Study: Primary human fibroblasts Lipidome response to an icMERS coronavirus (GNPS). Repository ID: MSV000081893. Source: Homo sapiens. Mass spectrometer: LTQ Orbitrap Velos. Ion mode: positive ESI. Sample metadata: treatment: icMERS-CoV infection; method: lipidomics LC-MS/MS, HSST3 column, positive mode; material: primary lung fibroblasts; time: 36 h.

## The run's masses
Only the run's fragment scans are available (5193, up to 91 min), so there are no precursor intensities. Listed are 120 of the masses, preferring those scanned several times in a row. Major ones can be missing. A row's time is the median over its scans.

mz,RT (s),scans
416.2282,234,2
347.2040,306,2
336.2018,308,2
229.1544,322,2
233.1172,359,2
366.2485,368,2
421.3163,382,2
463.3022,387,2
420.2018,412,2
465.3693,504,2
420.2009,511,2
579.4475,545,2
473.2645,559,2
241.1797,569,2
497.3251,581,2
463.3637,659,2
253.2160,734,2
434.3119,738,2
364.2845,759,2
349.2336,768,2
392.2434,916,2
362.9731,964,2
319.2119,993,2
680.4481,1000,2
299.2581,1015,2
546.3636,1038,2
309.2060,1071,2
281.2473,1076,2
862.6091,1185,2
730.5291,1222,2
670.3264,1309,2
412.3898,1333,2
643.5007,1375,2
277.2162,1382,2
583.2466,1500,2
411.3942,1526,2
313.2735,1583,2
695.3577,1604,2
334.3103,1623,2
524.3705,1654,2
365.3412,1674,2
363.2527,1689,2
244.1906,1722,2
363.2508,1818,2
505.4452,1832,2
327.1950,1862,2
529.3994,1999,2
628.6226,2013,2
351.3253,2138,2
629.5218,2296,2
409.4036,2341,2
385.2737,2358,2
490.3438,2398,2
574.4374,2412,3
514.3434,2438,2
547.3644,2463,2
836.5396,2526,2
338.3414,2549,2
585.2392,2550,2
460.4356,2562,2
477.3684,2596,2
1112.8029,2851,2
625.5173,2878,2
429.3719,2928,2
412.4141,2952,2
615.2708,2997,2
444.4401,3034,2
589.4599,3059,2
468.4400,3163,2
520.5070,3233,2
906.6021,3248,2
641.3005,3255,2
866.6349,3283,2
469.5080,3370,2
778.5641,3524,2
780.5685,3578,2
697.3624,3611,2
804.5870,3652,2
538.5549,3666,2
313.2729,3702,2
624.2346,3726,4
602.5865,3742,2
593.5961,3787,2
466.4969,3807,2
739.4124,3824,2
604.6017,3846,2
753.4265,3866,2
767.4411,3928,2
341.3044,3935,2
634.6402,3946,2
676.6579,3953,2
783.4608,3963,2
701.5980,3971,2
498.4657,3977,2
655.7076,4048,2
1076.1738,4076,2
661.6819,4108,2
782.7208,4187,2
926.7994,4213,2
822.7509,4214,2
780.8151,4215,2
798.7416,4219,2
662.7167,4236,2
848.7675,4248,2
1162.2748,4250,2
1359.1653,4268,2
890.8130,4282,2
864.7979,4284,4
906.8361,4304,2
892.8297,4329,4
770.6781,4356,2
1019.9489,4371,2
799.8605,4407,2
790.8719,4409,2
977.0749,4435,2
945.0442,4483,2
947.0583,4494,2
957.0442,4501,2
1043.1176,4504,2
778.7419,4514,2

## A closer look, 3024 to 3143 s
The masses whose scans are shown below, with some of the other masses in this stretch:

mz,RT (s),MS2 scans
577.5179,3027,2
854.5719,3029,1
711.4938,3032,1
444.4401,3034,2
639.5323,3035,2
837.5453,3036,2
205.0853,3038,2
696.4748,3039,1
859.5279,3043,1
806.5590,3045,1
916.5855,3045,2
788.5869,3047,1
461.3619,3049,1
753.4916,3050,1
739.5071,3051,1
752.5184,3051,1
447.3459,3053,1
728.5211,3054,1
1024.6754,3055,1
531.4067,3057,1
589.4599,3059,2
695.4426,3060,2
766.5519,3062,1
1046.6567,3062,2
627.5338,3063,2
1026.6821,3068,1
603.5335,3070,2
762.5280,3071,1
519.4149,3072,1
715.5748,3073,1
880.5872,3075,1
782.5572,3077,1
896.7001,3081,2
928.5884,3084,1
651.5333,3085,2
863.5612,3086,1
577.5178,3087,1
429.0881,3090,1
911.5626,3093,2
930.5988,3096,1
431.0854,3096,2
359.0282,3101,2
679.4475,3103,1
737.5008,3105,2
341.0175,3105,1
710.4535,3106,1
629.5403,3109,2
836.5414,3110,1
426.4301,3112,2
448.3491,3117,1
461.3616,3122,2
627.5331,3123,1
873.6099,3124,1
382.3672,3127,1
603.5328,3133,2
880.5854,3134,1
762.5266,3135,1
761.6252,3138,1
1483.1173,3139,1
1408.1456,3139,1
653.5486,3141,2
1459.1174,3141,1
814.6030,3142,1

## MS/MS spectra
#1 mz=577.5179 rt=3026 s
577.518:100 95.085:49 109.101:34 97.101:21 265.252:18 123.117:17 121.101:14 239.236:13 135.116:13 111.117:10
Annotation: Ion formula C37H69O4+; adduct and structure open. Likely class: Glycerolipids.
Assigned peaks:
  95.085 = C7H11+
  97.101 = C7H13+
  109.101 = C8H13+
  111.117 = C8H15+
  121.101 = C9H13+
  123.117 = C9H15+
  135.116 = C10H15+
  239.236 = C16H31O+
  265.252 = C18H33O+
  577.518 = precursor

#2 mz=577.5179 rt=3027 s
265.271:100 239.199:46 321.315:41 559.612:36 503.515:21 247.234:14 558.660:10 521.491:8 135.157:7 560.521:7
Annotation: Ion formula C37H69O4+; adduct and structure open. This scan alone may not settle the call.

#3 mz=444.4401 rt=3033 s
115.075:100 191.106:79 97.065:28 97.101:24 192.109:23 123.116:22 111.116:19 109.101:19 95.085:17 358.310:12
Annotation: Tentative composition C27H58NO3+. This scan alone may not settle the call.
Assigned peaks:
  95.085 = C7H11+
  97.065 = C6H9O+
  97.101 = C7H13+
  109.101 = C8H13+
  111.116 = C8H15+
  115.075 = C6H11O2+
  123.116 = C9H15+

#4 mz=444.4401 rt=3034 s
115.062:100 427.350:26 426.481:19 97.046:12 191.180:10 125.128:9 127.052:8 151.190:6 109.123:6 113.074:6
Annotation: Tentative composition C27H58NO3+. This scan alone may not settle the call.

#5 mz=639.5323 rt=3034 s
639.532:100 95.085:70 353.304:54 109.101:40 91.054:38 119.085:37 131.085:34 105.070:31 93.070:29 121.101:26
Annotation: Tentative composition C42H71O4+.
Assigned peaks:
  91.054 = C7H7+
  93.070 = C7H9+
  95.085 = C7H11+
  105.070 = C8H9+
  109.101 = C8H13+
  119.085 = C9H11+
  121.101 = C9H13+
  131.085 = C10H11+
  353.304 = C22H41O3+
  639.532 = precursor

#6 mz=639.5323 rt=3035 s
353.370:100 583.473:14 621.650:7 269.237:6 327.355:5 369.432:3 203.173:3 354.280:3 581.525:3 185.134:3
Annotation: Ion formula C42H71O4+; adduct and structure open. This scan alone may not settle the call. Some main peaks are unassigned, so the spectrum may be mixed.

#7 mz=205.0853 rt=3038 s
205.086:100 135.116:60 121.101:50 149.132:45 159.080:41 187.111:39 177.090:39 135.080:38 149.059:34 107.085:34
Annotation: Ion formula C12H13O3+; adduct and structure open.

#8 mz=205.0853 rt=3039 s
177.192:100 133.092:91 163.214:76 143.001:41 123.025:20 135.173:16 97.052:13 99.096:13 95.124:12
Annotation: Ion formula C12H13O3+; adduct and structure open. This scan alone may not settle the call. Some main peaks are unassigned, so the spectrum may be mixed.

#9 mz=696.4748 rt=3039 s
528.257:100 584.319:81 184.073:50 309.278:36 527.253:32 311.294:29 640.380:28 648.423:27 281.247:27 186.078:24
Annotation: Not annotated.

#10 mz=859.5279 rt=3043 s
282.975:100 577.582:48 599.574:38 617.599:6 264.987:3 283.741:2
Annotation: Likely formula C43H81O13P ([M+Na]+, ion C43H81NaO13P+). This scan alone may not settle the call.

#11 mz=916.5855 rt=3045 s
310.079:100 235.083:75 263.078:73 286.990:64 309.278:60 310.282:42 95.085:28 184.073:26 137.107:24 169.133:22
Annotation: Small ions: 137.107 C8H13N2+, 95.085 C7H11+.

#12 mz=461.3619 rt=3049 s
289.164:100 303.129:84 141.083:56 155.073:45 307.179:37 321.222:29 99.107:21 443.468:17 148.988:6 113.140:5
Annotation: Tentative composition C29H49O4+. This scan alone may not settle the call. Some main peaks are unassigned, so the spectrum may be mixed.

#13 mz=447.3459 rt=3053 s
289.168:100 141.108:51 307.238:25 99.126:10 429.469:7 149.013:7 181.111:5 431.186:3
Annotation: Tentative composition C28H47O4+. This scan alone may not settle the call. Some main peaks are unassigned, so the spectrum may be mixed.

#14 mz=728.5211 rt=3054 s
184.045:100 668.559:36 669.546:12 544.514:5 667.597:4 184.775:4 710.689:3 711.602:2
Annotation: Tentative composition C40H75NO8P+.

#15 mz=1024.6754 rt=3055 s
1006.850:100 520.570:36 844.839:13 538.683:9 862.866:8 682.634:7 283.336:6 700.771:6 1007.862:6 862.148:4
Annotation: Tentative composition C52H98NO18+. This ion alone may not settle the call. Some main peaks are unassigned, so the spectrum may be mixed.

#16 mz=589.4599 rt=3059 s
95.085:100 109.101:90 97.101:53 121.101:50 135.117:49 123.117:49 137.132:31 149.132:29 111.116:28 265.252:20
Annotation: Small ions: 149.132 C11H17+, 137.132 C10H17+, 135.117 C10H15+, 123.117 C9H15+, 121.101 C9H13+, 111.116 C8H15+, 109.101 C8H13+, 97.101 C7H13+, 95.085 C7H11+. Formula candidates: C40H61O3+ 0.36.

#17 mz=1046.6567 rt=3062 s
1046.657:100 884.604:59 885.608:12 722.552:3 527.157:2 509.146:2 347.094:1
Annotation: [M+Na]+ of C52H97NO18; a weak lead is iGb3Cer d18:1/16:0, CCCCCCCCCCCCCC=CC(O)C(COC1OC(CO)C(OC2OC(CO)C(O)C(OC3OC(CO)C(O)C(O)C3O)C2O)C(O)C1O)NC(=O)CCCCCCCCCCCCCCC or something close to it.
Possible structures for C52H97NO18 [M+Na]+ (probability):
  0.07 iGb3Cer d18:1/16:0, CCCCCCCCCCCCCC=CC(O)C(COC1OC(CO)C(OC2OC(CO)C(O)C(OC3OC(CO)C(O)C(O)C3O)C2O)C(O)C1O)NC(=O)CCCCCCCCCCCCCCC
  0.07 CCCCCCCCCCCCCC=CC(O)C(COC1OC(CO)C(OC2OC(CO)C(OC3OC(CO)C(O)C(O)C3O)C(O)C2O)C(O)C1O)NC(=O)CCCCCCCCCCCCCCC
  0.04 CCCCCCCCCCCCC=CC(O)C(COC1OC(CO)C(OC2OC(CO)C(OC3OC(CO)C(O)C(O)C3O)C(O)C2O)C(O)C1O)NC(=O)CCCCCCCCCCCCCCCC
  0.03 CCCCCCCCCCCCCCC=CC(O)C(COC1OC(CO)C(OC2OC(CO)C(OC3OC(CO)C(O)C(O)C3O)C(O)C2O)C(O)C1O)NC(=O)CCCCCCCCCCCCCC
  0.79 none of these
Assigned peaks:
  722.552 = C40H77NNaO8+
  884.604 = C46H87NNaO13+
  1046.657 = precursor

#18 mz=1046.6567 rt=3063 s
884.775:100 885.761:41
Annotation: Ion formula C52H97NNaO18+; adduct and structure open. This scan alone may not settle the call.

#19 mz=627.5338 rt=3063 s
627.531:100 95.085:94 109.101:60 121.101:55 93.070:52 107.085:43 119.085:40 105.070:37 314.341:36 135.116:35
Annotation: Likely formula C41H72O5 ([M+H-H2O]+, ion C41H71O4+).
Assigned peaks:
  93.070 = C7H9+
  95.085 = C7H11+
  105.070 = C8H9+
  107.085 = C8H11+
  109.101 = C8H13+
  119.085 = C9H11+
  121.101 = C9H13+
  135.116 = C10H15+
  627.531 = precursor

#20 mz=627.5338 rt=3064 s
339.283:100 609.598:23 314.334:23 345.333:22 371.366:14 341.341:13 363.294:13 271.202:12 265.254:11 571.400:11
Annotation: Tentative composition C41H71O4+.

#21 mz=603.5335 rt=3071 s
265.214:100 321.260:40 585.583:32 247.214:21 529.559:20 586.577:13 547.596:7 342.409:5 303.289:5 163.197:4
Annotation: Tentative composition C39H71O4+.

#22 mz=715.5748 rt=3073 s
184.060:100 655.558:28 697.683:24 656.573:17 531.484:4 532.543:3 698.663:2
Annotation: Formula candidates: C40H80N2O6P+ 0.11.

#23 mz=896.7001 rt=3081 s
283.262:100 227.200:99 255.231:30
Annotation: [M+NH4]+ of C48H94O13; a weak lead is CCCCCCCCCCCCCCCC(=O)OCCOCCOCCOCCOCCOCCOCCOCCOCCOCCOC(=O)CCCCCCCCCCC or something close to it.
Assigned peaks:
  227.200 = C14H27O2+
  255.231 = C16H31O2+
  283.262 = C18H35O2+

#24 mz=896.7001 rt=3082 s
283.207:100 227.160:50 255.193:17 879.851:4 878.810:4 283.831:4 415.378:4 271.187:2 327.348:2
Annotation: Likely CCCCCCCCCCCCCCCC(=O)OCCOCCOCCOCCOCCOCCOCCOCCOCCOCCOC(=O)CCCCCCCCCCC or a close isomer (C48H94O13, [M+NH4]+). This scan alone may not settle the call.
Assigned peaks:
  283.207 = C20H27O+

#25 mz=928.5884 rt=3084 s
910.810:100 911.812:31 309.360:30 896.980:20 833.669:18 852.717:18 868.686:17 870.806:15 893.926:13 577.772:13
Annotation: Tentative composition C49H87NO13P+. Some main peaks are unassigned, so the spectrum may be mixed.

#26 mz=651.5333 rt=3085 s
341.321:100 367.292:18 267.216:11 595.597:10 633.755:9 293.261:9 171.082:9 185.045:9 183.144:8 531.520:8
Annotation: Likely formula C43H72O5 ([M+H-H2O]+, ion C43H71O4+). Likely class: Glycerolipids. This scan alone may not settle the call.
Assigned peaks:
  341.321 = C25H41+

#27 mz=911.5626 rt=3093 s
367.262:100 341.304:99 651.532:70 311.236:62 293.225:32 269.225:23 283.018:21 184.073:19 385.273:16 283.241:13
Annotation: Likely formula C49H83O13P ([M+H]+, ion C49H84O13P+). Likely class: Glycerophospholipids.
Assigned peaks:
  269.225 = C20H29+
  283.241 = C21H31+
  341.304 = C21H41O3+

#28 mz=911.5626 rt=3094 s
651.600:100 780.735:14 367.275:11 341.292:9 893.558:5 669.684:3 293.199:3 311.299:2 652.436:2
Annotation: Likely formula C49H83O13P ([M+H]+, ion C49H84O13P+). This scan alone may not settle the call.
Assigned peaks:
  893.558 = C49H82O12P+ (loss of H2O)

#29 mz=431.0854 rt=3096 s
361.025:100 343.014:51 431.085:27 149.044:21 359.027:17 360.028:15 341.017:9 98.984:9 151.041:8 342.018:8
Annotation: Likely metal adduct ion.

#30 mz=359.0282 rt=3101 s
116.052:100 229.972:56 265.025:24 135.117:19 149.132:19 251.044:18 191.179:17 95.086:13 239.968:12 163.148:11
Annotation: Small ions: 135.117 C10H15+, 95.086 C7H11+.

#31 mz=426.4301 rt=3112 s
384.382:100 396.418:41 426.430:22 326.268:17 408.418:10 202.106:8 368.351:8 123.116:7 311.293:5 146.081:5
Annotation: Ion formula C27H56NO2+; adduct and structure open.
Assigned peaks:
  123.116 = C9H15+
  311.293 = C20H39O2+
  368.351 = C23H46NO2+ (loss of C4H10)
  384.382 = C24H50NO2+ (loss of C3H6)
  396.418 = C26H54NO+ (loss of CH2O)
  408.418 = C27H54NO+ (loss of H2O)
  426.430 = precursor

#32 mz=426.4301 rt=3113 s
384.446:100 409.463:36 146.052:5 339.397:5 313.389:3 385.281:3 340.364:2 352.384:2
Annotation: Ion formula C27H56NO2+; adduct and structure open. This scan alone may not settle the call. Some main peaks are unassigned, so the spectrum may be mixed.

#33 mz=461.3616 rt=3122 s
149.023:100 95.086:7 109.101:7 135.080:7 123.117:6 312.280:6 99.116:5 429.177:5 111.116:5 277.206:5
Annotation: Likely formula C29H48O4 ([M+H]+, ion C29H49O4+). Likely class: Benzene and substituted derivatives.
Possible structures for C29H48O4 [M+H]+ (probability):
  0.19 1-O-decyl 2-O-undecyl benzene-1,2-dicarboxylate, CCCCCCCCCCCOC(=O)c1ccccc1C(=O)OCCCCCCCCCC
  0.07 2-henicosoxycarbonylbenzoic acid, CCCCCCCCCCCCCCCCCCCCCOC(=O)c1ccccc1C(=O)O
  0.03 1-O-decyl 2-O-(9-methyldecyl) benzene-1,2-dicarboxylate, CCCCCCCCCCOC(=O)c1ccccc1C(=O)OCCCCCCCCC(C)C
  0.71 none of these
Assigned peaks:
  95.086 = C7H11+
  99.116 = C7H15+
  109.101 = C8H13+
  111.116 = C8H15+
  123.117 = C9H15+
  135.080 = C9H11O+
  149.023 = C8H5O3+

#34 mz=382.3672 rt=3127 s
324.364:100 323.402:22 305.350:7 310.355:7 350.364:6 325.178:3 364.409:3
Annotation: Ion formula C24H48NO2+; adduct and structure open.
Assigned peaks:
  324.364 = C22H46N+ (loss of C2H2O2)

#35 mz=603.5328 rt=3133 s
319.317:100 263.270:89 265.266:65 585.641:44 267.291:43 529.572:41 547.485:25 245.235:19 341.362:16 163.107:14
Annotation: Ion formula C39H71O4+; adduct and structure open. This scan alone may not settle the call.

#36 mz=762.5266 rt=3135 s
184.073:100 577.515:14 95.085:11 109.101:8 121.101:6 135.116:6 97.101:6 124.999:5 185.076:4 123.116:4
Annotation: Likely formula C40H76NO10P ([M+H]+, ion C40H77NO10P+).
Assigned peaks:
  95.085 = C7H11+
  97.101 = C7H13+
  109.101 = C8H13+
  121.101 = C9H13+
  124.999 = C2H6O4P+
  135.116 = C10H15+
  184.073 = C5H15NO4P+
  577.515 = C37H69O4+

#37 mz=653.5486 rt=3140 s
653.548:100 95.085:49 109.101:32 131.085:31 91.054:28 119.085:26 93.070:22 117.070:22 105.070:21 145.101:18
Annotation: Ion formula C43H73O4+; adduct and structure open. Likely class: Glycerolipids.
Assigned peaks:
  91.054 = C7H7+
  93.070 = C7H9+
  95.085 = C7H11+
  105.070 = C8H9+
  109.101 = C8H13+
  117.070 = C9H9+
  119.085 = C9H11+
  131.085 = C10H11+
  145.101 = C11H13+
  653.548 = precursor

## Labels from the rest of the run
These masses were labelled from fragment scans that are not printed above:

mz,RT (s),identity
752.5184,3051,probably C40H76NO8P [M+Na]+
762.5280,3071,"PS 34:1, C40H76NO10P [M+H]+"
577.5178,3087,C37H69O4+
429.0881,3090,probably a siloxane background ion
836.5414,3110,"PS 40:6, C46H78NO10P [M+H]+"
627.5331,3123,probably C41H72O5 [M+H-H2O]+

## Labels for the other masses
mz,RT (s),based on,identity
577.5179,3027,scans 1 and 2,C37H69O4+
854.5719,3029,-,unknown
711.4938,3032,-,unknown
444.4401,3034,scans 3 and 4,tentatively C27H58NO3+
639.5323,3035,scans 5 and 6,tentatively C42H71O4+
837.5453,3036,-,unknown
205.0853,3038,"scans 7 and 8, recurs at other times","probably C12H13O3+ (perhaps background, or a peak's tail)"
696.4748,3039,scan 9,unknown
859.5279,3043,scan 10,probably C43H81O13P [M+Na]+
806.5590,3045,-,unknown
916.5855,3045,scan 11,unknown
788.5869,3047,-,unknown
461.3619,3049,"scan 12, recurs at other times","tentatively C29H49O4+ (the spectrum may be mixed) (perhaps background, or a peak's tail)"
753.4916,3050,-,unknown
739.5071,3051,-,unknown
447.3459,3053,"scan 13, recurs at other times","tentatively C28H47O4+ (the spectrum may be mixed) (perhaps background, or a peak's tail)"
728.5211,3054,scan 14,tentatively C40H75NO8P+
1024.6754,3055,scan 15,tentatively C52H98NO18+ (the spectrum may be mixed)
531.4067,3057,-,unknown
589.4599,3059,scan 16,unknown
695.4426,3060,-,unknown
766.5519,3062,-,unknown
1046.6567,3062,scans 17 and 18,"tentatively iGb3Cer d18:1/16:0 or an isomer, C52H97NO18 [M+Na]+"
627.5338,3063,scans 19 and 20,probably C41H72O5 [M+H-H2O]+
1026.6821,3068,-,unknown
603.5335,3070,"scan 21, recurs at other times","tentatively C39H71O4+ (perhaps background, or a peak's tail)"
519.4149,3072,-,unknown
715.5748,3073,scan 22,unknown
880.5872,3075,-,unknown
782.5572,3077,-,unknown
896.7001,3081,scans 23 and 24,"likely CCCCCCCCCCCCCCCC(=O)OCCOCCOCCOCCOCCOCCOCCOCCOCCOCCOC(=O)CCCCCCCCCCC or an isomer, C48H94O13 [M+NH4]+, usually a lab contaminant"
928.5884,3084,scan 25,tentatively C49H87NO13P+ (the spectrum may be mixed)
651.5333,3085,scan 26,probably C43H72O5 [M+H-H2O]+
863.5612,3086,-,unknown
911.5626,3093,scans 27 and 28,probably C49H83O13P [M+H]+
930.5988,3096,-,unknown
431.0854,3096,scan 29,probably a metal adduct ion
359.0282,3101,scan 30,unknown
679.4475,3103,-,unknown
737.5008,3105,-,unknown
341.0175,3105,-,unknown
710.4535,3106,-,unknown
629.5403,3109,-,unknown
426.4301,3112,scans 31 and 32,C27H56NO2+
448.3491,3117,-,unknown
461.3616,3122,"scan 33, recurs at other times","probably C29H48O4 [M+H]+ (perhaps background, or a peak's tail)"
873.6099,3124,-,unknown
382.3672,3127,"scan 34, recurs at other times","C24H48NO2+ (perhaps background, or a peak's tail)"
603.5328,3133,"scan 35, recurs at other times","probably C39H71O4+ (perhaps background, or a peak's tail)"
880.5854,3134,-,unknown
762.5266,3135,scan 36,probably C40H76NO10P [M+H]+
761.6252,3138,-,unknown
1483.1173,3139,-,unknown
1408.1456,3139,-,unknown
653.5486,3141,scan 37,C43H73O4+
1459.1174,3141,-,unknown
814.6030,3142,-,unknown